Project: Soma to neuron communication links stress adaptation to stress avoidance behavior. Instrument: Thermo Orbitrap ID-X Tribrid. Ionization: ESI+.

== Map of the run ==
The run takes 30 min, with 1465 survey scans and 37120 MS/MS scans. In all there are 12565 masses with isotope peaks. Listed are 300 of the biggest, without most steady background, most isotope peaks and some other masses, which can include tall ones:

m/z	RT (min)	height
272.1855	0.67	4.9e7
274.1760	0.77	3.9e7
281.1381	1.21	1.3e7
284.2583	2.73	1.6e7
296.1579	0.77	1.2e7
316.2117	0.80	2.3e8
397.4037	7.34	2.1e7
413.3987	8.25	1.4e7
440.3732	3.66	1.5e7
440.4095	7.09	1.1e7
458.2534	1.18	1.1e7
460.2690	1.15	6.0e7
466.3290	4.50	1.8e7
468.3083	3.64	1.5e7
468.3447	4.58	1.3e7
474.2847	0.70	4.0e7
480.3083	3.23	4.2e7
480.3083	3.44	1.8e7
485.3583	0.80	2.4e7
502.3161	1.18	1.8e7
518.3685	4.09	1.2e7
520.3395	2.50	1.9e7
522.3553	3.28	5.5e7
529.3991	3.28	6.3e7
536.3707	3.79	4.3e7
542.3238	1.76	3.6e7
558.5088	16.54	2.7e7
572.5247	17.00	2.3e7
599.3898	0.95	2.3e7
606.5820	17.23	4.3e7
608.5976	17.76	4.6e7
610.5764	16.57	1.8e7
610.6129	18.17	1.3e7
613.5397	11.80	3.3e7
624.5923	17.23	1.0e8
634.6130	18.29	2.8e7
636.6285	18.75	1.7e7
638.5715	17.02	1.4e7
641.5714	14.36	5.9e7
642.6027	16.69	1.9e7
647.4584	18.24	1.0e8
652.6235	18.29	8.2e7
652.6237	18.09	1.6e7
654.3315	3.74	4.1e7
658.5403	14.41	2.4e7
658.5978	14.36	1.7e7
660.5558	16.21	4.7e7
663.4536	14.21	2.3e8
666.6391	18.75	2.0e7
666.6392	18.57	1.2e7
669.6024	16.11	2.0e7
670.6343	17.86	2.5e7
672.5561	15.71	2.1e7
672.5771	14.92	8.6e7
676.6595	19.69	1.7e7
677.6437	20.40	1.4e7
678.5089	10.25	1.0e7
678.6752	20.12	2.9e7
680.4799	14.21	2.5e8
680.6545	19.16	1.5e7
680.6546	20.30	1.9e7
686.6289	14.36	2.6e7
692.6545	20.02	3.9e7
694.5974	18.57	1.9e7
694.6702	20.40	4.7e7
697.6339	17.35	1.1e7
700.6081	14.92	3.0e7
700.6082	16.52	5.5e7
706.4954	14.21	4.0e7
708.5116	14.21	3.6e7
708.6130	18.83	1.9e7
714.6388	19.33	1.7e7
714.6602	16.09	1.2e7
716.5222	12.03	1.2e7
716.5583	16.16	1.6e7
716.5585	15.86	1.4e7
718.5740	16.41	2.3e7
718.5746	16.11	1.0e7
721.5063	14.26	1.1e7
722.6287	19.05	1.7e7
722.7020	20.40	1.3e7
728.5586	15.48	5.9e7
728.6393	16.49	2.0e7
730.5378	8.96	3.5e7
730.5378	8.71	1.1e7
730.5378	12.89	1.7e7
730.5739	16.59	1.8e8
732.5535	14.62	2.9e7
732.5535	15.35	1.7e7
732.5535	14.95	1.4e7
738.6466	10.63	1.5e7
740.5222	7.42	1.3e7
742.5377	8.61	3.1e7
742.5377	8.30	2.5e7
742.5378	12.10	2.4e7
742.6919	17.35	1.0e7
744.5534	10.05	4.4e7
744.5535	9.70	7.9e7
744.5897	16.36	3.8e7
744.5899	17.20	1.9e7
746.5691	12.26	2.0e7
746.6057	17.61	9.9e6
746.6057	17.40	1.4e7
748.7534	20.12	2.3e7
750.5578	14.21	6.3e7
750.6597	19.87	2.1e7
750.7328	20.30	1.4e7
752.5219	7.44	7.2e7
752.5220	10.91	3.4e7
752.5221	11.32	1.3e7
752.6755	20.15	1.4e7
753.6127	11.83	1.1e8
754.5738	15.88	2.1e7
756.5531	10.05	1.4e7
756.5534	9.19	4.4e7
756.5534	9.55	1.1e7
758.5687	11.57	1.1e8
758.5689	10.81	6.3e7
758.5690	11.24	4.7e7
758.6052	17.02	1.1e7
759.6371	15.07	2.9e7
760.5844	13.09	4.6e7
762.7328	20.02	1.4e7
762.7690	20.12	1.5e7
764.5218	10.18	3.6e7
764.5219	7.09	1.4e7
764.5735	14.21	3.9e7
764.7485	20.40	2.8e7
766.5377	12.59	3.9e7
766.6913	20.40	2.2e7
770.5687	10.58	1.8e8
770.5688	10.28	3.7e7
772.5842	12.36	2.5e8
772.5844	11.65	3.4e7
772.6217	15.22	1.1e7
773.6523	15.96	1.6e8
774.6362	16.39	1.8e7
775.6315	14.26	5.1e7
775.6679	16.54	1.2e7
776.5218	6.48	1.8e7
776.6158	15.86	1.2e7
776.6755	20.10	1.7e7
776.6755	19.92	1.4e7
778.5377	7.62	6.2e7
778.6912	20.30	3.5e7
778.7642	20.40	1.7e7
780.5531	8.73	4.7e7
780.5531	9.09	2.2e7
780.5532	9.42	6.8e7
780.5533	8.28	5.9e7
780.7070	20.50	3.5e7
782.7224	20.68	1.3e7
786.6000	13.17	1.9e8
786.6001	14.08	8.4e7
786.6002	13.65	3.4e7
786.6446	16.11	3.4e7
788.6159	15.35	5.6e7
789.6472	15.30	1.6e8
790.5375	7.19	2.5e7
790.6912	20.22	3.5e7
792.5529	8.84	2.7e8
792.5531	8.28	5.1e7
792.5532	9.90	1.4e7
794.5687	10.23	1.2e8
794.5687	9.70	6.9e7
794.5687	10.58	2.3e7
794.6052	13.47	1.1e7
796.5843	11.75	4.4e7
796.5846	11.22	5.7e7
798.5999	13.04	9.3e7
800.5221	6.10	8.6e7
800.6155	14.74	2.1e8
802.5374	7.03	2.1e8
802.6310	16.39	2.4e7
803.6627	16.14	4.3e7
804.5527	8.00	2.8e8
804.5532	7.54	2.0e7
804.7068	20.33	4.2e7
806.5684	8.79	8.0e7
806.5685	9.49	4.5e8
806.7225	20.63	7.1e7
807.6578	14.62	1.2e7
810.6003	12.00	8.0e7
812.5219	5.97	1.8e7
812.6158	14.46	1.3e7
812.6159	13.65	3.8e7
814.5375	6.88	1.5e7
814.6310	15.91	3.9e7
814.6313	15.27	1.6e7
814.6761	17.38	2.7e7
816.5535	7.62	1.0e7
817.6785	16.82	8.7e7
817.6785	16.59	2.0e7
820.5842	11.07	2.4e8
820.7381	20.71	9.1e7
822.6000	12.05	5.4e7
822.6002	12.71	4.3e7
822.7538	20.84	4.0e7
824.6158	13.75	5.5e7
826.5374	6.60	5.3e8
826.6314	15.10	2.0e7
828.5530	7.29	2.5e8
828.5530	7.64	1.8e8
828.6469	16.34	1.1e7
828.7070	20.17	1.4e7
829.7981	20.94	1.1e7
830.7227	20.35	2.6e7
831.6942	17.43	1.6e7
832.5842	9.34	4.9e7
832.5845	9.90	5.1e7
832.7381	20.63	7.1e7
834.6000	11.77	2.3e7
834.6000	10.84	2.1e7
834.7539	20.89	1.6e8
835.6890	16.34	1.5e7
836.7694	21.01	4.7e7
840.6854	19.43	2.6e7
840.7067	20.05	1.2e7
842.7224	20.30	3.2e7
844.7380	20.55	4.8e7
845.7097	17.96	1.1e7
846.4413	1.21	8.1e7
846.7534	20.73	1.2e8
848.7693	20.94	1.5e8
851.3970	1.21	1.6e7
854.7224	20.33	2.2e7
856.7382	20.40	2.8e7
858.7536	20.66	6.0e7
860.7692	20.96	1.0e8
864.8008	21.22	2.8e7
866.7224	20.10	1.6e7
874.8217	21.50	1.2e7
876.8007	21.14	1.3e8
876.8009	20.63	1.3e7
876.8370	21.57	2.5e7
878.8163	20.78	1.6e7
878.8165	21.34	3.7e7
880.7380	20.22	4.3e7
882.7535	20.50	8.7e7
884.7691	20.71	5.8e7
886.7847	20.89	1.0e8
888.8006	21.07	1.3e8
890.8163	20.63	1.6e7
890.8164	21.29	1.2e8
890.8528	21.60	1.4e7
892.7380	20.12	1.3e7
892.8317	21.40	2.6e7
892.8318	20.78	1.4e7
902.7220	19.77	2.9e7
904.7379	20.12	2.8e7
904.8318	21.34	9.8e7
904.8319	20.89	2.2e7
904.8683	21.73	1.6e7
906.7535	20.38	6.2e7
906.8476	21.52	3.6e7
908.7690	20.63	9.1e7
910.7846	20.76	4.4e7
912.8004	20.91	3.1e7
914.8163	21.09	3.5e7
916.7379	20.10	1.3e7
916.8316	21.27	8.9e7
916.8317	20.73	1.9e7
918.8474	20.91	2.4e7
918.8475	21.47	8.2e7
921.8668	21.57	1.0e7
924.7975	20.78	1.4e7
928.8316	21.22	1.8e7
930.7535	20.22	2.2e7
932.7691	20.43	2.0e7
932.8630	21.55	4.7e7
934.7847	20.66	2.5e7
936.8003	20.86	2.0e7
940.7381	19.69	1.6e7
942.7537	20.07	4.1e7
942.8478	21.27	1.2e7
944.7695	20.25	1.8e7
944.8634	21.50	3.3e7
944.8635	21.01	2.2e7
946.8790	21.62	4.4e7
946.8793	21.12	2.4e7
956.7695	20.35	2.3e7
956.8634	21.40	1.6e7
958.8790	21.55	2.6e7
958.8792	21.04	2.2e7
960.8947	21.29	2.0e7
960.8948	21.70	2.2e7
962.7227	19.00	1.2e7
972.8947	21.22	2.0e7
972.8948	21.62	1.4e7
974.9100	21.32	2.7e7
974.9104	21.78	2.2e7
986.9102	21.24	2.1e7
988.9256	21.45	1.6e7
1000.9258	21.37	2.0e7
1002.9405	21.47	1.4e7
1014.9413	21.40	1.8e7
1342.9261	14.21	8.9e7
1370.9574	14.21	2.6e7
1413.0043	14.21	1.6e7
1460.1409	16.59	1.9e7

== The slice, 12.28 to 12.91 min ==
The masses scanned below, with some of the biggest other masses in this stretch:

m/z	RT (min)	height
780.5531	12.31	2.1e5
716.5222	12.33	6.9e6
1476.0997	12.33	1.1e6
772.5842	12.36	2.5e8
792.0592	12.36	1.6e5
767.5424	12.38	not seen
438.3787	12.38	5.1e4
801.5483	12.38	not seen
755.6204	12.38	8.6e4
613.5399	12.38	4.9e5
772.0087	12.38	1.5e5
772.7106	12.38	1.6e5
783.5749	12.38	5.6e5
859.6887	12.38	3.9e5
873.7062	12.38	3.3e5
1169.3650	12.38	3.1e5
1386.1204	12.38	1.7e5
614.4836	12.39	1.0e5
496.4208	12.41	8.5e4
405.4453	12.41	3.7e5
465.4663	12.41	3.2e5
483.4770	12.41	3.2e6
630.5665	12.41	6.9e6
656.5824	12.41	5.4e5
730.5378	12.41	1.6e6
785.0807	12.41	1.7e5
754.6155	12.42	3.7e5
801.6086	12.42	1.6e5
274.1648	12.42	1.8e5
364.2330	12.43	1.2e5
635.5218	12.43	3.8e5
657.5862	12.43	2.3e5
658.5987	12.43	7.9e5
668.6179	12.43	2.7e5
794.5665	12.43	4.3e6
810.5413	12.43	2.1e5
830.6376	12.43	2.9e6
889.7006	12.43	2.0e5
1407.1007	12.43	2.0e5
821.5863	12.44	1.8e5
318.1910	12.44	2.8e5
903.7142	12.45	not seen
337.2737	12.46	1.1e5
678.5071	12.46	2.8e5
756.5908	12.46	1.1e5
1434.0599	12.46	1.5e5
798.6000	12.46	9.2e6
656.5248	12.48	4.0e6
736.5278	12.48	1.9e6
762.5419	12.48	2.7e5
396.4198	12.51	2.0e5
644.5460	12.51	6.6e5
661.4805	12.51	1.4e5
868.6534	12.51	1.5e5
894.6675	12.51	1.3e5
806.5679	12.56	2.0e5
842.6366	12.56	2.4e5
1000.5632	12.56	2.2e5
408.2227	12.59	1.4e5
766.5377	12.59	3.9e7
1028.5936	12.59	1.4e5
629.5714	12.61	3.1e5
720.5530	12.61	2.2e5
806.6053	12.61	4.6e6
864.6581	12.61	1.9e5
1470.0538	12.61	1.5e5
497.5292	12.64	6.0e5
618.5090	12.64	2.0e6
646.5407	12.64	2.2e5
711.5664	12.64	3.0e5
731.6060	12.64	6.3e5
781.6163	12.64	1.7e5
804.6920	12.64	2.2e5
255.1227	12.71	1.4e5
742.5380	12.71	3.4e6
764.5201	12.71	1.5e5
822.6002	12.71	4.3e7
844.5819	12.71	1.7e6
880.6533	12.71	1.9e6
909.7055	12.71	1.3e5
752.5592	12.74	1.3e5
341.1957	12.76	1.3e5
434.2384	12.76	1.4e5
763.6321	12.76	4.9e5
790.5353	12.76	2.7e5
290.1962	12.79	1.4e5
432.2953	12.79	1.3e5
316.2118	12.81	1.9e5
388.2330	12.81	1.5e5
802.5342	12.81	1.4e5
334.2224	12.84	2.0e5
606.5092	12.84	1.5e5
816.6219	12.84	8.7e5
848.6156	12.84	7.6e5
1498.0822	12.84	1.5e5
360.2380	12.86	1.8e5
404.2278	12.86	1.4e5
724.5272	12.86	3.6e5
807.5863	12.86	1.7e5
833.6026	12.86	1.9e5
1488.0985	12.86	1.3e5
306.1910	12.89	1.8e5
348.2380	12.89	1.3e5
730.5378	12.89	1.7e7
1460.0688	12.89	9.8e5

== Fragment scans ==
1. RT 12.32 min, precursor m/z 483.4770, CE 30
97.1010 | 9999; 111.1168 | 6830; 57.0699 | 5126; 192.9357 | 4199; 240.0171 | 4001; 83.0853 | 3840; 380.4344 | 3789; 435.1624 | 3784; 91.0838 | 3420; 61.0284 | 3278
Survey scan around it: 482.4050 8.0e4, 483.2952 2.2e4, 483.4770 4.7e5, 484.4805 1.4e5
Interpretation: Best ion formula, uncertain: C31H63O3+. A better scan would help confirm this.
Peaks: m/z 57.0699 C4H9+; m/z 61.0284 C2H5O2+; m/z 83.0853 C6H11+; m/z 97.1010 C7H13+; m/z 111.1168 C8H15+
Possible structures for C31H62O3 [M+H]+ (probability): Methyl 30-hydroxytriacontanoate, COC(=O)CCCCCCCCCCCCCCCCCCCCCCCCCCCCCO (0.15); omega-hydroxyhentriacontanoic acid, O=C(O)CCCCCCCCCCCCCCCCCCCCCCCCCCCCCCO (0.07); 2-hydroxyhentriacontanoic acid, CCCCCCCCCCCCCCCCCCCCCCCCCCCCCC(O)C(=O)O (0.06); 3-hydroxy-2,4-dimethylheptacosyl acetate, CCCCCCCCCCCCCCCCCCCCCCCC(C)C(O)C(C)COC(C)=O (0.05); 3-hydroxyhentriacontanoic acid, CCCCCCCCCCCCCCCCCCCCCCCCCCCCC(O)CC(=O)O (0.05); something else (0.62)

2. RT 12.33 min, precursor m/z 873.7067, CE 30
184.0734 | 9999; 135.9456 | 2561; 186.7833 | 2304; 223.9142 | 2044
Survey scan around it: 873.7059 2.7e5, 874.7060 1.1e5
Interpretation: Best ion formula, uncertain: C49H98N2O8P+.
Peaks: m/z 184.0734 C5H15NO4P+

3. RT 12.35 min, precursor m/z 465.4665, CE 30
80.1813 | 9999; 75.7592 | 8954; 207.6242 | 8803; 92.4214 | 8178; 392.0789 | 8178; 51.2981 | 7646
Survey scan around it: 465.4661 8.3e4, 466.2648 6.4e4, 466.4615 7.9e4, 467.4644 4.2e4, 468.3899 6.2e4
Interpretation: Best ion formula, uncertain: C31H61O2+. This ion alone may not settle the call. Some main peaks are unassigned, so the spectrum may be mixed.

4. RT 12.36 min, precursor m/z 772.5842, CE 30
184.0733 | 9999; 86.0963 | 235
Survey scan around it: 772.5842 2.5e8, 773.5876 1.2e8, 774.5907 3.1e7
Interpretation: C43H83NO8P+; most likely C43H82NO8P as [M+H]+. No structure assigned.
Peaks: m/z 184.0733 C5H15NO4P+

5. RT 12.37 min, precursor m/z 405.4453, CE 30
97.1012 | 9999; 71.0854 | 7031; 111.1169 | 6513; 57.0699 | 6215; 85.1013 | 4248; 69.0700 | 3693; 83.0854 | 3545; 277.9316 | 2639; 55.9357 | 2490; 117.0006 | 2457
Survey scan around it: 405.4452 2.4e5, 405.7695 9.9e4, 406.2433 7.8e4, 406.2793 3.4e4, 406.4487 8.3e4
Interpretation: Precursor ion composition C29H57+; no structure assigned.
Peaks: m/z 57.0699 C4H9+; m/z 69.0700 C5H9+; m/z 71.0854 C5H11+; m/z 83.0854 C6H11+; m/z 85.1013 C6H13+; m/z 97.1012 C7H13+; m/z 111.1169 C8H15+

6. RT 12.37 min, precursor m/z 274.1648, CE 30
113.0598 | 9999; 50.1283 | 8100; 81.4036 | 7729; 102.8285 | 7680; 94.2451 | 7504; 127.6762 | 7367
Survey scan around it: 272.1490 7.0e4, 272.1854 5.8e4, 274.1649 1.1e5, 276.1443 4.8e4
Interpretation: Ion formula C13H24NO5+; adduct and structure open. A better scan would help confirm this. Some main peaks are unassigned, so the spectrum may be mixed.

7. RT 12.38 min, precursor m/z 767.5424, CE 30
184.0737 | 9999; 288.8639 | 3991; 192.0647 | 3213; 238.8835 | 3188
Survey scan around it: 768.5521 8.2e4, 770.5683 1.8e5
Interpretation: Best ion formula, uncertain: C43H77NO8P+. The selected precursor is its M+1 isotope peak.

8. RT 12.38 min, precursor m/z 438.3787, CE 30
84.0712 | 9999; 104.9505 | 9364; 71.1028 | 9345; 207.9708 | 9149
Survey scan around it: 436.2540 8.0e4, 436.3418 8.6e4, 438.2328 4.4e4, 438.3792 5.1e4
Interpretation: Best ion formula, uncertain: C23H52NO6+. A better scan would help confirm this. Some main peaks are unassigned, so the spectrum may be mixed.

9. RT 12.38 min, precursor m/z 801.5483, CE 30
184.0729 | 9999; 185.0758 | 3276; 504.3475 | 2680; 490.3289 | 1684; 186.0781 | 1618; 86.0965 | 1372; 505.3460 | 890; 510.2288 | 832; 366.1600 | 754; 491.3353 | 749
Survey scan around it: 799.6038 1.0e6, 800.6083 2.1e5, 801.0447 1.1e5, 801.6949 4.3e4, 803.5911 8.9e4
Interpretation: Best ion formula, uncertain: C43H79NO10P+.

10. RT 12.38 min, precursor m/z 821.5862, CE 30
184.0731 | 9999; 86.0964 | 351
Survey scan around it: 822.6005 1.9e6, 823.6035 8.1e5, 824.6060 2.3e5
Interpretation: Best ion formula, uncertain: C47H83NO8P+.

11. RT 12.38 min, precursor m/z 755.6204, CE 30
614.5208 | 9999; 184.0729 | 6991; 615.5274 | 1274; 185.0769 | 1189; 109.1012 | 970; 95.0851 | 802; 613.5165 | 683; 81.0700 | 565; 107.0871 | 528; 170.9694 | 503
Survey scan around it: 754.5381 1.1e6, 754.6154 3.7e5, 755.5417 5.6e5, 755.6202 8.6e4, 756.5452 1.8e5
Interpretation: Low-mass fragments fit 109.1012 C8H13+, 95.0851 C7H11+, 81.0700 C6H9+. Formula: undetermined. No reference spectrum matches. The spectrum may be mixed.

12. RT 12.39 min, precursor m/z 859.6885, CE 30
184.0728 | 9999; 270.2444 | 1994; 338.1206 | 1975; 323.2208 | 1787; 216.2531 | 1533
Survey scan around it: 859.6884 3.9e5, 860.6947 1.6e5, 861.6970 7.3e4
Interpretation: C48H96N2O8P+; most likely C48H92NO8P as [M+NH4]+. No structure assigned.
Peaks: m/z 184.0728 C5H15NO4P+; m/z 323.2208 C19H31O4+

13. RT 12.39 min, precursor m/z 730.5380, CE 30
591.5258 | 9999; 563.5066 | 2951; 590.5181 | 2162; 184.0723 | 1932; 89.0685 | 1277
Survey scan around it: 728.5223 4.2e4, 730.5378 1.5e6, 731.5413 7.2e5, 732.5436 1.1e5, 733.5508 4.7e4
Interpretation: Best ion formula, uncertain: C40H77NO8P+. Likely class: Glycerophospholipids.
Peaks: m/z 184.0723 C5H15NO4P+

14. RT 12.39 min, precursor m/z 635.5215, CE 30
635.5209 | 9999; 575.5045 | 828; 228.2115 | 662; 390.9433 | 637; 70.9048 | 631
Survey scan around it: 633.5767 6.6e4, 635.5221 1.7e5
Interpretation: Ion formula C37H72NaO6+; adduct and structure open. This ion alone may not settle the call.

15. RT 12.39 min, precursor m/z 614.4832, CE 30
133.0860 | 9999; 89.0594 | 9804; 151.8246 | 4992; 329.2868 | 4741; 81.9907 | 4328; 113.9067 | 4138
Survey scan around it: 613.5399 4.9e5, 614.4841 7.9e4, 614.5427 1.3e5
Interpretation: C31H68NO10+; most likely C31H64O10 as [M+NH4]+. No structure assigned. The spectrum may be mixed.
Peaks: m/z 89.0594 C4H9O2+; m/z 133.0860 C6H13O3+
Possible structures for C31H64O10 [M+NH4]+ (probability): CCCCCCCCCCCCCOCCOCCOCCOCCOCCOCCOCCOCCOCCO (0.20); something else (0.80)

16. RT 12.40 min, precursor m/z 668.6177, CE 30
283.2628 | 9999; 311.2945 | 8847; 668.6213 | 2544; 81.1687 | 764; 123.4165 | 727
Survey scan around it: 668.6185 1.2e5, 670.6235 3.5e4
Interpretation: Best ion formula, uncertain: C41H82NO5+.
Peaks: m/z 283.2628 C18H35O2+; m/z 311.2945 C20H39O2+; m/z 668.6213 precursor

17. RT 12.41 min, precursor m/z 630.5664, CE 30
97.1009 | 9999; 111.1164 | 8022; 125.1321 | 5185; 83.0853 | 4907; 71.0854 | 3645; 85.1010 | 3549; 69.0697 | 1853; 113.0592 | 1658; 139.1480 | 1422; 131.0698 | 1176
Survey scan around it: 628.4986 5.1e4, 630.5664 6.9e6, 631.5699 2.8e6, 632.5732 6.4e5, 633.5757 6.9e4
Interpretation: Ion formula C37H76NO6+; adduct and structure open.
Peaks: m/z 69.0697 C5H9+; m/z 71.0854 C5H11+; m/z 83.0853 C6H11+; m/z 85.1010 C6H13+; m/z 97.1009 C7H13+; m/z 111.1164 C8H15+; m/z 113.0592 C6H9O2+; m/z 125.1321 C9H17+; m/z 131.0698 C6H11O3+; m/z 139.1480 C10H19+

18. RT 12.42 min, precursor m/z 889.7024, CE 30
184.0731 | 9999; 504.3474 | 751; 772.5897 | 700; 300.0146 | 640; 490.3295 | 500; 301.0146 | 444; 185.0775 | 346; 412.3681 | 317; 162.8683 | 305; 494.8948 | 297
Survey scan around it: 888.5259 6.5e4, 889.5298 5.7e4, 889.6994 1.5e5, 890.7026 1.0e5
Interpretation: Tentatively the lipid PS O-43:2 (C49H94NO9P, [M+NH4]+). A better scan would help confirm this.
Peaks: m/z 184.0731 C5H15NO4P+; m/z 490.3295 C25H49NO6P+

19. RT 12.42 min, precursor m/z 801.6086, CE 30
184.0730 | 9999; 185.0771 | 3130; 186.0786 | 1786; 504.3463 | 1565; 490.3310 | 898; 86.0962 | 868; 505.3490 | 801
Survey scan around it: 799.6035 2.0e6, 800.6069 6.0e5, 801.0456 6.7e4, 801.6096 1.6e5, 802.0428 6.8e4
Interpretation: Best ion formula, uncertain: C44H86N2O8P+. This ion alone may not settle the call.
Peaks: m/z 86.0962 C5H12N+; m/z 184.0730 C5H15NO4P+

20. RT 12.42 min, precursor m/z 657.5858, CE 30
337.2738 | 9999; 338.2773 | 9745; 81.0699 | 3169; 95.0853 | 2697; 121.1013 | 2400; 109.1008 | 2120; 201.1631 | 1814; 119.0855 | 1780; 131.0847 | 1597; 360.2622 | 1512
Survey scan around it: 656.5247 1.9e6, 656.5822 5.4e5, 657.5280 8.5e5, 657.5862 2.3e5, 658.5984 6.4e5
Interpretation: Low-mass fragments fit 121.1013 C9H13+, 119.0855 C9H11+, 109.1008 C8H13+, 95.0853 C7H11+, 81.0699 C6H9+. Formula: undetermined. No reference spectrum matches. The spectrum may be mixed.

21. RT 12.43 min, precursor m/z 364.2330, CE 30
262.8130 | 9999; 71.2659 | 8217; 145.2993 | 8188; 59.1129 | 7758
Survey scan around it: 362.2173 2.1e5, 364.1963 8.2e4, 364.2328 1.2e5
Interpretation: Best ion formula, uncertain: C17H34NO7+. This ion alone may not settle the call. Some main peaks are unassigned, so the spectrum may be mixed.

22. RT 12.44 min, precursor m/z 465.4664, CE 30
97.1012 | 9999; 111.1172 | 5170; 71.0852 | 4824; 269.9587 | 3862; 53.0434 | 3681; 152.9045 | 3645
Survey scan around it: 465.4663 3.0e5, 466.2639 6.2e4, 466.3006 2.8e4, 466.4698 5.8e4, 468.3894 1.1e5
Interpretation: Best ion formula, uncertain: C31H61O2+.
Peaks: m/z 71.0852 C5H11+; m/z 97.1012 C7H13+; m/z 111.1172 C8H15+
Possible structures for C31H60O2 [M+H]+ (probability): heptadecyl (E)-tetradec-9-enoate, CCCCC=CCCCCCCCC(=O)OCCCCCCCCCCCCCCCCC (0.19); Annulostygilactone, CCCCCCCCCCCCCCCCCCCCCCCCCCCC1CCC(=O)O1 (0.05); 6-hexacosyloxan-2-one, CCCCCCCCCCCCCCCCCCCCCCCCCCC1CCCC(=O)O1 (0.04); something else (0.72)

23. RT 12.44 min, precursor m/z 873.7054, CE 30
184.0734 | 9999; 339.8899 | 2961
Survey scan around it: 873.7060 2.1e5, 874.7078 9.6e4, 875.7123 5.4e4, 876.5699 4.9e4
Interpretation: Best ion formula, uncertain: C49H98N2O8P+.
Peaks: m/z 184.0734 C5H15NO4P+

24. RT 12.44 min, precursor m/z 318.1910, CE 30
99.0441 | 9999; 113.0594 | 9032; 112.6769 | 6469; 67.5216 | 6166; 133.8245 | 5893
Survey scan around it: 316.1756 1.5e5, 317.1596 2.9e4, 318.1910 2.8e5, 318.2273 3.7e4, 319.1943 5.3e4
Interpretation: Best ion formula, uncertain: C15H28NO6+.
Peaks: m/z 99.0441 C5H7O2+; m/z 113.0594 C6H9O2+

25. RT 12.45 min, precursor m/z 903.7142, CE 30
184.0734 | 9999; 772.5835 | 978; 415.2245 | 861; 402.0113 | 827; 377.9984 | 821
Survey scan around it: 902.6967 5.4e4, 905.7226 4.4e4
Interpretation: Probably PC 42:2;O, C50H96NO9P, as [M+NH4]+.
Peaks: m/z 184.0734 C5H15NO4P+; m/z 415.2245 C21H36O6P+; m/z 772.5835 C43H83NO8P+ (loss of C7H17NO)

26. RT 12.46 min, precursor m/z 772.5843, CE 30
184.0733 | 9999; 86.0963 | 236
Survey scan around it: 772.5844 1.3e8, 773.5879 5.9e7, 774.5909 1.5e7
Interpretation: C43H83NO8P+; most likely C43H82NO8P as [M+H]+. No structure assigned.
Peaks: m/z 184.0733 C5H15NO4P+

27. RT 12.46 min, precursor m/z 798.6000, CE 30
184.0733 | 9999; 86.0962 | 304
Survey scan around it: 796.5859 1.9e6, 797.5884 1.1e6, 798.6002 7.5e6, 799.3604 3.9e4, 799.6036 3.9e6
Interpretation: Best ion formula, uncertain: C45H85NO8P+.
Peaks: m/z 184.0733 C5H15NO4P+

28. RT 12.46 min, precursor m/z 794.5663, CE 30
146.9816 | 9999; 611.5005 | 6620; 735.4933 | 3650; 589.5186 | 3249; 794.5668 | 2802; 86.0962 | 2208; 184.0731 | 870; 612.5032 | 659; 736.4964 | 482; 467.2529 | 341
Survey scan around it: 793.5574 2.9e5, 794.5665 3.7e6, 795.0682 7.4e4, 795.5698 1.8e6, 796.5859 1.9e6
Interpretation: Best ion formula, uncertain: C43H82NNaO8P+. Likely class: Glycerophospholipids.
Peaks: m/z 86.0962 C5H12N+; m/z 146.9816 C2H5NaO4P+; m/z 589.5186 C38H69O4+; m/z 735.4933 C40H73NaO8P+ (loss of C3H9N); m/z 794.5668 precursor

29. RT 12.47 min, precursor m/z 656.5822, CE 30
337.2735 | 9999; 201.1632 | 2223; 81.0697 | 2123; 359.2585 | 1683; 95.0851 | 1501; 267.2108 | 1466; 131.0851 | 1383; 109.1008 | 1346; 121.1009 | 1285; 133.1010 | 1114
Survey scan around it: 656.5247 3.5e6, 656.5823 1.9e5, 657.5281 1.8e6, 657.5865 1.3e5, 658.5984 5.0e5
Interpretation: Best ion formula, uncertain: C39H78NO6+. The call may need more than this one scan. The spectrum may be mixed.
Peaks: m/z 81.0697 C6H9+; m/z 95.0851 C7H11+; m/z 109.1008 C8H13+; m/z 121.1009 C9H13+; m/z 131.0851 C10H11+; m/z 133.1010 C10H13+; m/z 201.1632 C15H21+; m/z 267.2108 C20H27+; m/z 337.2735 C21H37O3+

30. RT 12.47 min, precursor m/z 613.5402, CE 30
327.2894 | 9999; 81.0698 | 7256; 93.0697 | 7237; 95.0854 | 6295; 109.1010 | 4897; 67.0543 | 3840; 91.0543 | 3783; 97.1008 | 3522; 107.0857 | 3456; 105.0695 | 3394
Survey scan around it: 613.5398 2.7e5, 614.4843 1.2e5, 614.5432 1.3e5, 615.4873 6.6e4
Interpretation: Best ion formula, uncertain: C37H73O6+.
Peaks: m/z 67.0543 C5H7+; m/z 81.0698 C6H9+; m/z 91.0543 C7H7+; m/z 93.0697 C7H9+; m/z 95.0854 C7H11+; m/z 97.1008 C7H13+; m/z 105.0695 C8H9+; m/z 107.0857 C8H11+; m/z 109.1010 C8H13+; m/z 327.2894 C20H39O3+

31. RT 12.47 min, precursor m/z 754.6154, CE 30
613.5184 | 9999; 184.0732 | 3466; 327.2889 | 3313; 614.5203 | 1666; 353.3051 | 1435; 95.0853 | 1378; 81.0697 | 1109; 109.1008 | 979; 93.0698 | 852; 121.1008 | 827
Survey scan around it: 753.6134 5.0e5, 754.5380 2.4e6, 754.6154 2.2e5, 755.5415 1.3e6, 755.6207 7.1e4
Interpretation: Low-mass fragments fit 121.1008 C9H13+, 109.1008 C8H13+, 95.0853 C7H11+, 93.0698 C7H9+, 81.0697 C6H9+. Formula: undetermined. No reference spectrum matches. The spectrum may be mixed.

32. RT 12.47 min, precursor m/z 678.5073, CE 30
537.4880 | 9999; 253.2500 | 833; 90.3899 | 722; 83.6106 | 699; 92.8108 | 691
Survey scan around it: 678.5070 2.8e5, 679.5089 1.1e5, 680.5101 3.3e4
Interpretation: Ion formula C36H73NO8P+; adduct and structure open. Likely class: Glycerophospholipids. A better scan would help confirm this.
Peaks: m/z 537.4880 C34H65O4+ (loss of C2H8NO4P)

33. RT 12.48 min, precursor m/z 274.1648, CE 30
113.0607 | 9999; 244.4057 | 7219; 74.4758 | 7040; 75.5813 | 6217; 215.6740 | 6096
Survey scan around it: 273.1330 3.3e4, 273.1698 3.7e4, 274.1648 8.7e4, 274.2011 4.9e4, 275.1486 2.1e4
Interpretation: Ion formula C13H24NO5+; adduct and structure open. A better scan would help confirm this. Some main peaks are unassigned, so the spectrum may be mixed. The spectrum may be mixed.

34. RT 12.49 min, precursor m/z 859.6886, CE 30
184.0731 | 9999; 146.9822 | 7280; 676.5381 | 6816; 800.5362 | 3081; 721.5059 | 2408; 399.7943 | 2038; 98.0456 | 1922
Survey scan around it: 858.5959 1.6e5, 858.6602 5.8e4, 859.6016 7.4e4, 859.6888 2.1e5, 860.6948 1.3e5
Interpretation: Tentatively the lipid PC 40:2 (C48H92NO8P, [M+NH4]+). A better scan would help confirm this.
Peaks: m/z 184.0731 C5H15NO4P+

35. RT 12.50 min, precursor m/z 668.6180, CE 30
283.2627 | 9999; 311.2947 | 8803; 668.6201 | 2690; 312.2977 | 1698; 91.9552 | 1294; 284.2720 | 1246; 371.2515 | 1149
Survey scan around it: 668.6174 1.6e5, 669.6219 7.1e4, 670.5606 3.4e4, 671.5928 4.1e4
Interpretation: Best ion formula, uncertain: C41H82NO5+.
Peaks: m/z 283.2627 C18H35O2+; m/z 311.2947 C20H39O2+; m/z 668.6201 precursor

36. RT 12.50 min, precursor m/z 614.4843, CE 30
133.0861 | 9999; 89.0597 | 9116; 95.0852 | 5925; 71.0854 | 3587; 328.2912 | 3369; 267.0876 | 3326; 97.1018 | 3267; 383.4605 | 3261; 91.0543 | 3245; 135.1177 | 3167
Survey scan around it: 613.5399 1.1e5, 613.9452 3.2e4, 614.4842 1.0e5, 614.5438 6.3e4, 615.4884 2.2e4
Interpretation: Best ion formula, uncertain: C31H68NO10+. A better scan would help confirm this.
Peaks: m/z 71.0854 C5H11+; m/z 89.0597 C4H9O2+; m/z 91.0543 C7H7+; m/z 95.0852 C7H11+; m/z 97.1018 C7H13+; m/z 133.0861 C6H13O3+
Possible structures for C31H64O10 [M+NH4]+ (probability): CCCCCCCCCCCCCOCCOCCOCCOCCOCCOCCOCCOCCOCCO (0.12); something else (0.88)

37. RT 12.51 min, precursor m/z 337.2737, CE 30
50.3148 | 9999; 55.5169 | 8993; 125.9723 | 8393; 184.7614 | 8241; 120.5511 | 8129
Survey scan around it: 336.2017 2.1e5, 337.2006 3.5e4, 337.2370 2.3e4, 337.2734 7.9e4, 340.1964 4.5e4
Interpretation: Best ion formula, uncertain: C21H37O3+. Possibly formed in the source. Some main peaks are unassigned, so the spectrum may be mixed.

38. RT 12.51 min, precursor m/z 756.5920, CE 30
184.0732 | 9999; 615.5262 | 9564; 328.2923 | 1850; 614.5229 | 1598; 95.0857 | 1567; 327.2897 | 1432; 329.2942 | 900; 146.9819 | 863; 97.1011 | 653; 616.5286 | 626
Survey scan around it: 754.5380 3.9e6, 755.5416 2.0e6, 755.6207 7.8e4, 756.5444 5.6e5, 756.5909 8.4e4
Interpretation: Low-mass fragments fit 97.1011 C7H13+, 95.0857 C7H11+. Formula: undetermined. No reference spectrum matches. The spectrum may be mixed.

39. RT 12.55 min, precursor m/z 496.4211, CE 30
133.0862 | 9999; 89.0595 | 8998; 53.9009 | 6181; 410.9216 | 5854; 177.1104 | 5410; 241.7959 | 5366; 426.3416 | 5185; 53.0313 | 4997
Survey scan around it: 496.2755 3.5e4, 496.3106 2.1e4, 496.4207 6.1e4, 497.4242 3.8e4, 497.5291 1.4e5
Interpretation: Best ion formula, uncertain: C26H58NO7+. A better scan would help confirm this. Some main peaks are unassigned, so the spectrum may be mixed.

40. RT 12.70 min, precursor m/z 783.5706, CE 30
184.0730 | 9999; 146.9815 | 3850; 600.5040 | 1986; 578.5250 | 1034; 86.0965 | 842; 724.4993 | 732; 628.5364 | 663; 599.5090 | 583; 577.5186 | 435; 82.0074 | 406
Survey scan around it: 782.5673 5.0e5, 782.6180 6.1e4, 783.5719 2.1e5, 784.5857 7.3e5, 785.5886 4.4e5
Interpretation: Ion formula C42H82NNaO8P+; adduct and structure open. Likely class: Glycerophospholipids. The selected precursor is its M+1 isotope peak.

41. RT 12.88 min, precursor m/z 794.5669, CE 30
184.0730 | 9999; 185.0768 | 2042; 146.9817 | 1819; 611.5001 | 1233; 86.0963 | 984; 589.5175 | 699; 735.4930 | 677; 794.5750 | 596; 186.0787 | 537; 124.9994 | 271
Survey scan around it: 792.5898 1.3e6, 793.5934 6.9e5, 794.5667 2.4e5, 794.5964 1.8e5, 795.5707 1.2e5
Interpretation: Ion formula C43H82NNaO8P+; adduct and structure open. Likely class: Glycerophospholipids. This ion alone may not settle the call.
Peaks: m/z 86.0963 C5H12N+; m/z 146.9817 C2H5NaO4P+; m/z 589.5175 C38H69O4+; m/z 735.4930 C40H73NaO8P+ (loss of C3H9N)

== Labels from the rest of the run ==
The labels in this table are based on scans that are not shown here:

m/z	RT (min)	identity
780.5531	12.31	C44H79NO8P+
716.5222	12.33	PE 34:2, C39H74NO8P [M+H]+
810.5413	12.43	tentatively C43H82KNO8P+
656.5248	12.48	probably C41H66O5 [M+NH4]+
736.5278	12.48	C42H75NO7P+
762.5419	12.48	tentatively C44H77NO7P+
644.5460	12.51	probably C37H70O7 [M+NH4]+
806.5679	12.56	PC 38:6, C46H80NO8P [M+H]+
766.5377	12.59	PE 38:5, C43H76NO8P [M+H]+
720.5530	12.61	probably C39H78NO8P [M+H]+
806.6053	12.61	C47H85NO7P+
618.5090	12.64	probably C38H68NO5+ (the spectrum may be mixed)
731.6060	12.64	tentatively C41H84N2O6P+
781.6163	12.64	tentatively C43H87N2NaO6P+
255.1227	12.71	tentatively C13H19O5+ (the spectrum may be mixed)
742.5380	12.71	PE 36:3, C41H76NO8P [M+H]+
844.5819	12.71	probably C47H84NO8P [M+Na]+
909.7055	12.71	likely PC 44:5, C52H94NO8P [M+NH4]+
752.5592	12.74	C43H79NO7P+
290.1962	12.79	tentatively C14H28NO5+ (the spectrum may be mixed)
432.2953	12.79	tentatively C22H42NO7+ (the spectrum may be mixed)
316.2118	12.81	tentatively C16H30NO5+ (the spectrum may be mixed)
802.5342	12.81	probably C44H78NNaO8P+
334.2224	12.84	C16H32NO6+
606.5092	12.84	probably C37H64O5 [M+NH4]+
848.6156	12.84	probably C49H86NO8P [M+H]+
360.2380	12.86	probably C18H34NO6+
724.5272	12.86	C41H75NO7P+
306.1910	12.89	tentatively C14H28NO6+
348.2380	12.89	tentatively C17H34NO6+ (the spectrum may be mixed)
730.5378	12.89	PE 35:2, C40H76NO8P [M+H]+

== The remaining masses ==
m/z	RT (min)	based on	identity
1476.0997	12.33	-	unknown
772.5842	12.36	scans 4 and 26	probably C43H82NO8P [M+H]+
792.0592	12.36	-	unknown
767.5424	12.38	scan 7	perhaps an isotope peak of C43H77NO8P+ (not in the survey scan, so doubtful)
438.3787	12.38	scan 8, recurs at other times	tentatively C23H52NO6+ (the spectrum may be mixed) (perhaps background, or a peak's tail)
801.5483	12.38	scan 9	perhaps an isotope peak of C43H79NO10P+ (not in the survey scan, so doubtful)
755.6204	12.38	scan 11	unknown
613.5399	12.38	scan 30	tentatively C37H73O6+
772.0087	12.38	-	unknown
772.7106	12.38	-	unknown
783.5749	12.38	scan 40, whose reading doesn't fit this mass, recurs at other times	unknown (perhaps background, or a peak's tail)
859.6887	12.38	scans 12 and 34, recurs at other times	tentatively PC 40:2, C48H92NO8P [M+NH4]+ (perhaps background, or a peak's tail)
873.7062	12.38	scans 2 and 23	tentatively C49H98N2O8P+
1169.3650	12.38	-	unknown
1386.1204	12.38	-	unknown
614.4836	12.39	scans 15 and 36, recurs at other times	probably C31H64O10 [M+NH4]+ (the spectrum may be mixed) (perhaps background, or a peak's tail)
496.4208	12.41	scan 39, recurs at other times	tentatively C26H58NO7+ (the spectrum may be mixed) (perhaps background, or a peak's tail)
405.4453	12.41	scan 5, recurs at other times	C29H57+ (perhaps background, or a peak's tail)
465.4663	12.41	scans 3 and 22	tentatively C31H61O2+ (the spectrum may be mixed)
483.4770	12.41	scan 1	tentatively C31H63O3+
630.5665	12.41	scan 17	C37H76NO6+
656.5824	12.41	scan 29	tentatively C39H78NO6+ (the spectrum may be mixed)
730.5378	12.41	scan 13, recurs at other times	tentatively C40H77NO8P+ (perhaps background, or a peak's tail)
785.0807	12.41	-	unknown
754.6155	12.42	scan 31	unknown
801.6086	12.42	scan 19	tentatively C44H86N2O8P+
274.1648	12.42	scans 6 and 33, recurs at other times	probably C13H24NO5+ (the spectrum may be mixed) (perhaps background, or a peak's tail)
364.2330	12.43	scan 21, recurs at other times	tentatively C17H34NO7+ (the spectrum may be mixed) (perhaps background, or a peak's tail)
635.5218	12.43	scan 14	probably C37H72NaO6+
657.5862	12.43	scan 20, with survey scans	probably an isotope peak of 656.5824
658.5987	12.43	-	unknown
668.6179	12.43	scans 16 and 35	tentatively C41H82NO5+
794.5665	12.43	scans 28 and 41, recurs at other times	tentatively C43H82NNaO8P+ (perhaps background, or a peak's tail)
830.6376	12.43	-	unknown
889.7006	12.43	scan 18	tentatively PS O-43:2, C49H94NO9P [M+NH4]+
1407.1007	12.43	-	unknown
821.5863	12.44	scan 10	perhaps an isotope peak of C47H83NO8P+
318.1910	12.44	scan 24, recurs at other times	tentatively C15H28NO6+ (perhaps background, or a peak's tail)
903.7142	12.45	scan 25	likely PC 42:2;O, C50H96NO9P [M+NH4]+ (not in the survey scan, so doubtful)
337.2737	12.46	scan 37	tentatively C21H37O3+ (the spectrum may be mixed)
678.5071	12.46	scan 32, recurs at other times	probably C36H73NO8P+ (perhaps background, or a peak's tail)
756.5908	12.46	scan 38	unknown
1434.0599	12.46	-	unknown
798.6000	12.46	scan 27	tentatively C45H85NO8P+
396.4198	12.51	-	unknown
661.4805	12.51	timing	probably [M+Na]+ of the molecule that gives 656.5248 (C41H66O5)
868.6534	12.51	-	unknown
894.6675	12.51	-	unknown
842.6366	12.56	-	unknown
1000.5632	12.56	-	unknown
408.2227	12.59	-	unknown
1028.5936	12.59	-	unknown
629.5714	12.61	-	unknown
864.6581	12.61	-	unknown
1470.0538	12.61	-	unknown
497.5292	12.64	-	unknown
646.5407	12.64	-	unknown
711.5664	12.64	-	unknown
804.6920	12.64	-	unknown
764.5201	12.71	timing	probably [M+Na]+ of the molecule that gives 742.5380 (PE 36:3)
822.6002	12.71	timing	probably [M+H]+ of the molecule that gives 844.5819 (C47H84NO8P)
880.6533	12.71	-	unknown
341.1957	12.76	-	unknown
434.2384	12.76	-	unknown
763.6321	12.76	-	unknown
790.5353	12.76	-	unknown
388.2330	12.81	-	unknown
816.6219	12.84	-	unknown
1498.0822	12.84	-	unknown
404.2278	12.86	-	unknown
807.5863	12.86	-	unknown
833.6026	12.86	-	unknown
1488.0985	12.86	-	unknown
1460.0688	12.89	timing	probably [2M+H]+ of the molecule that gives 730.5378 (PE 35:2)

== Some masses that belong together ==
- At 12.48 min, 2 masses probably come from one molecule, C41H66O5: 656.5248 [M+NH4]+ and 661.4805 [M+Na]+.
- At 12.71 min, 2 masses probably come from one molecule, PE 36:3 (C41H76NO8P): 742.5380 [M+H]+ and 764.5201 [M+Na]+.
- At 12.71 min, 2 masses probably come from one molecule, C47H84NO8P: 844.5819 [M+Na]+ and 822.6002 [M+H]+.
- At 12.89 min, 2 masses probably come from one molecule, PE 35:2 (C40H76NO8P): 730.5378 [M+H]+ and 1460.0688 [2M+H]+.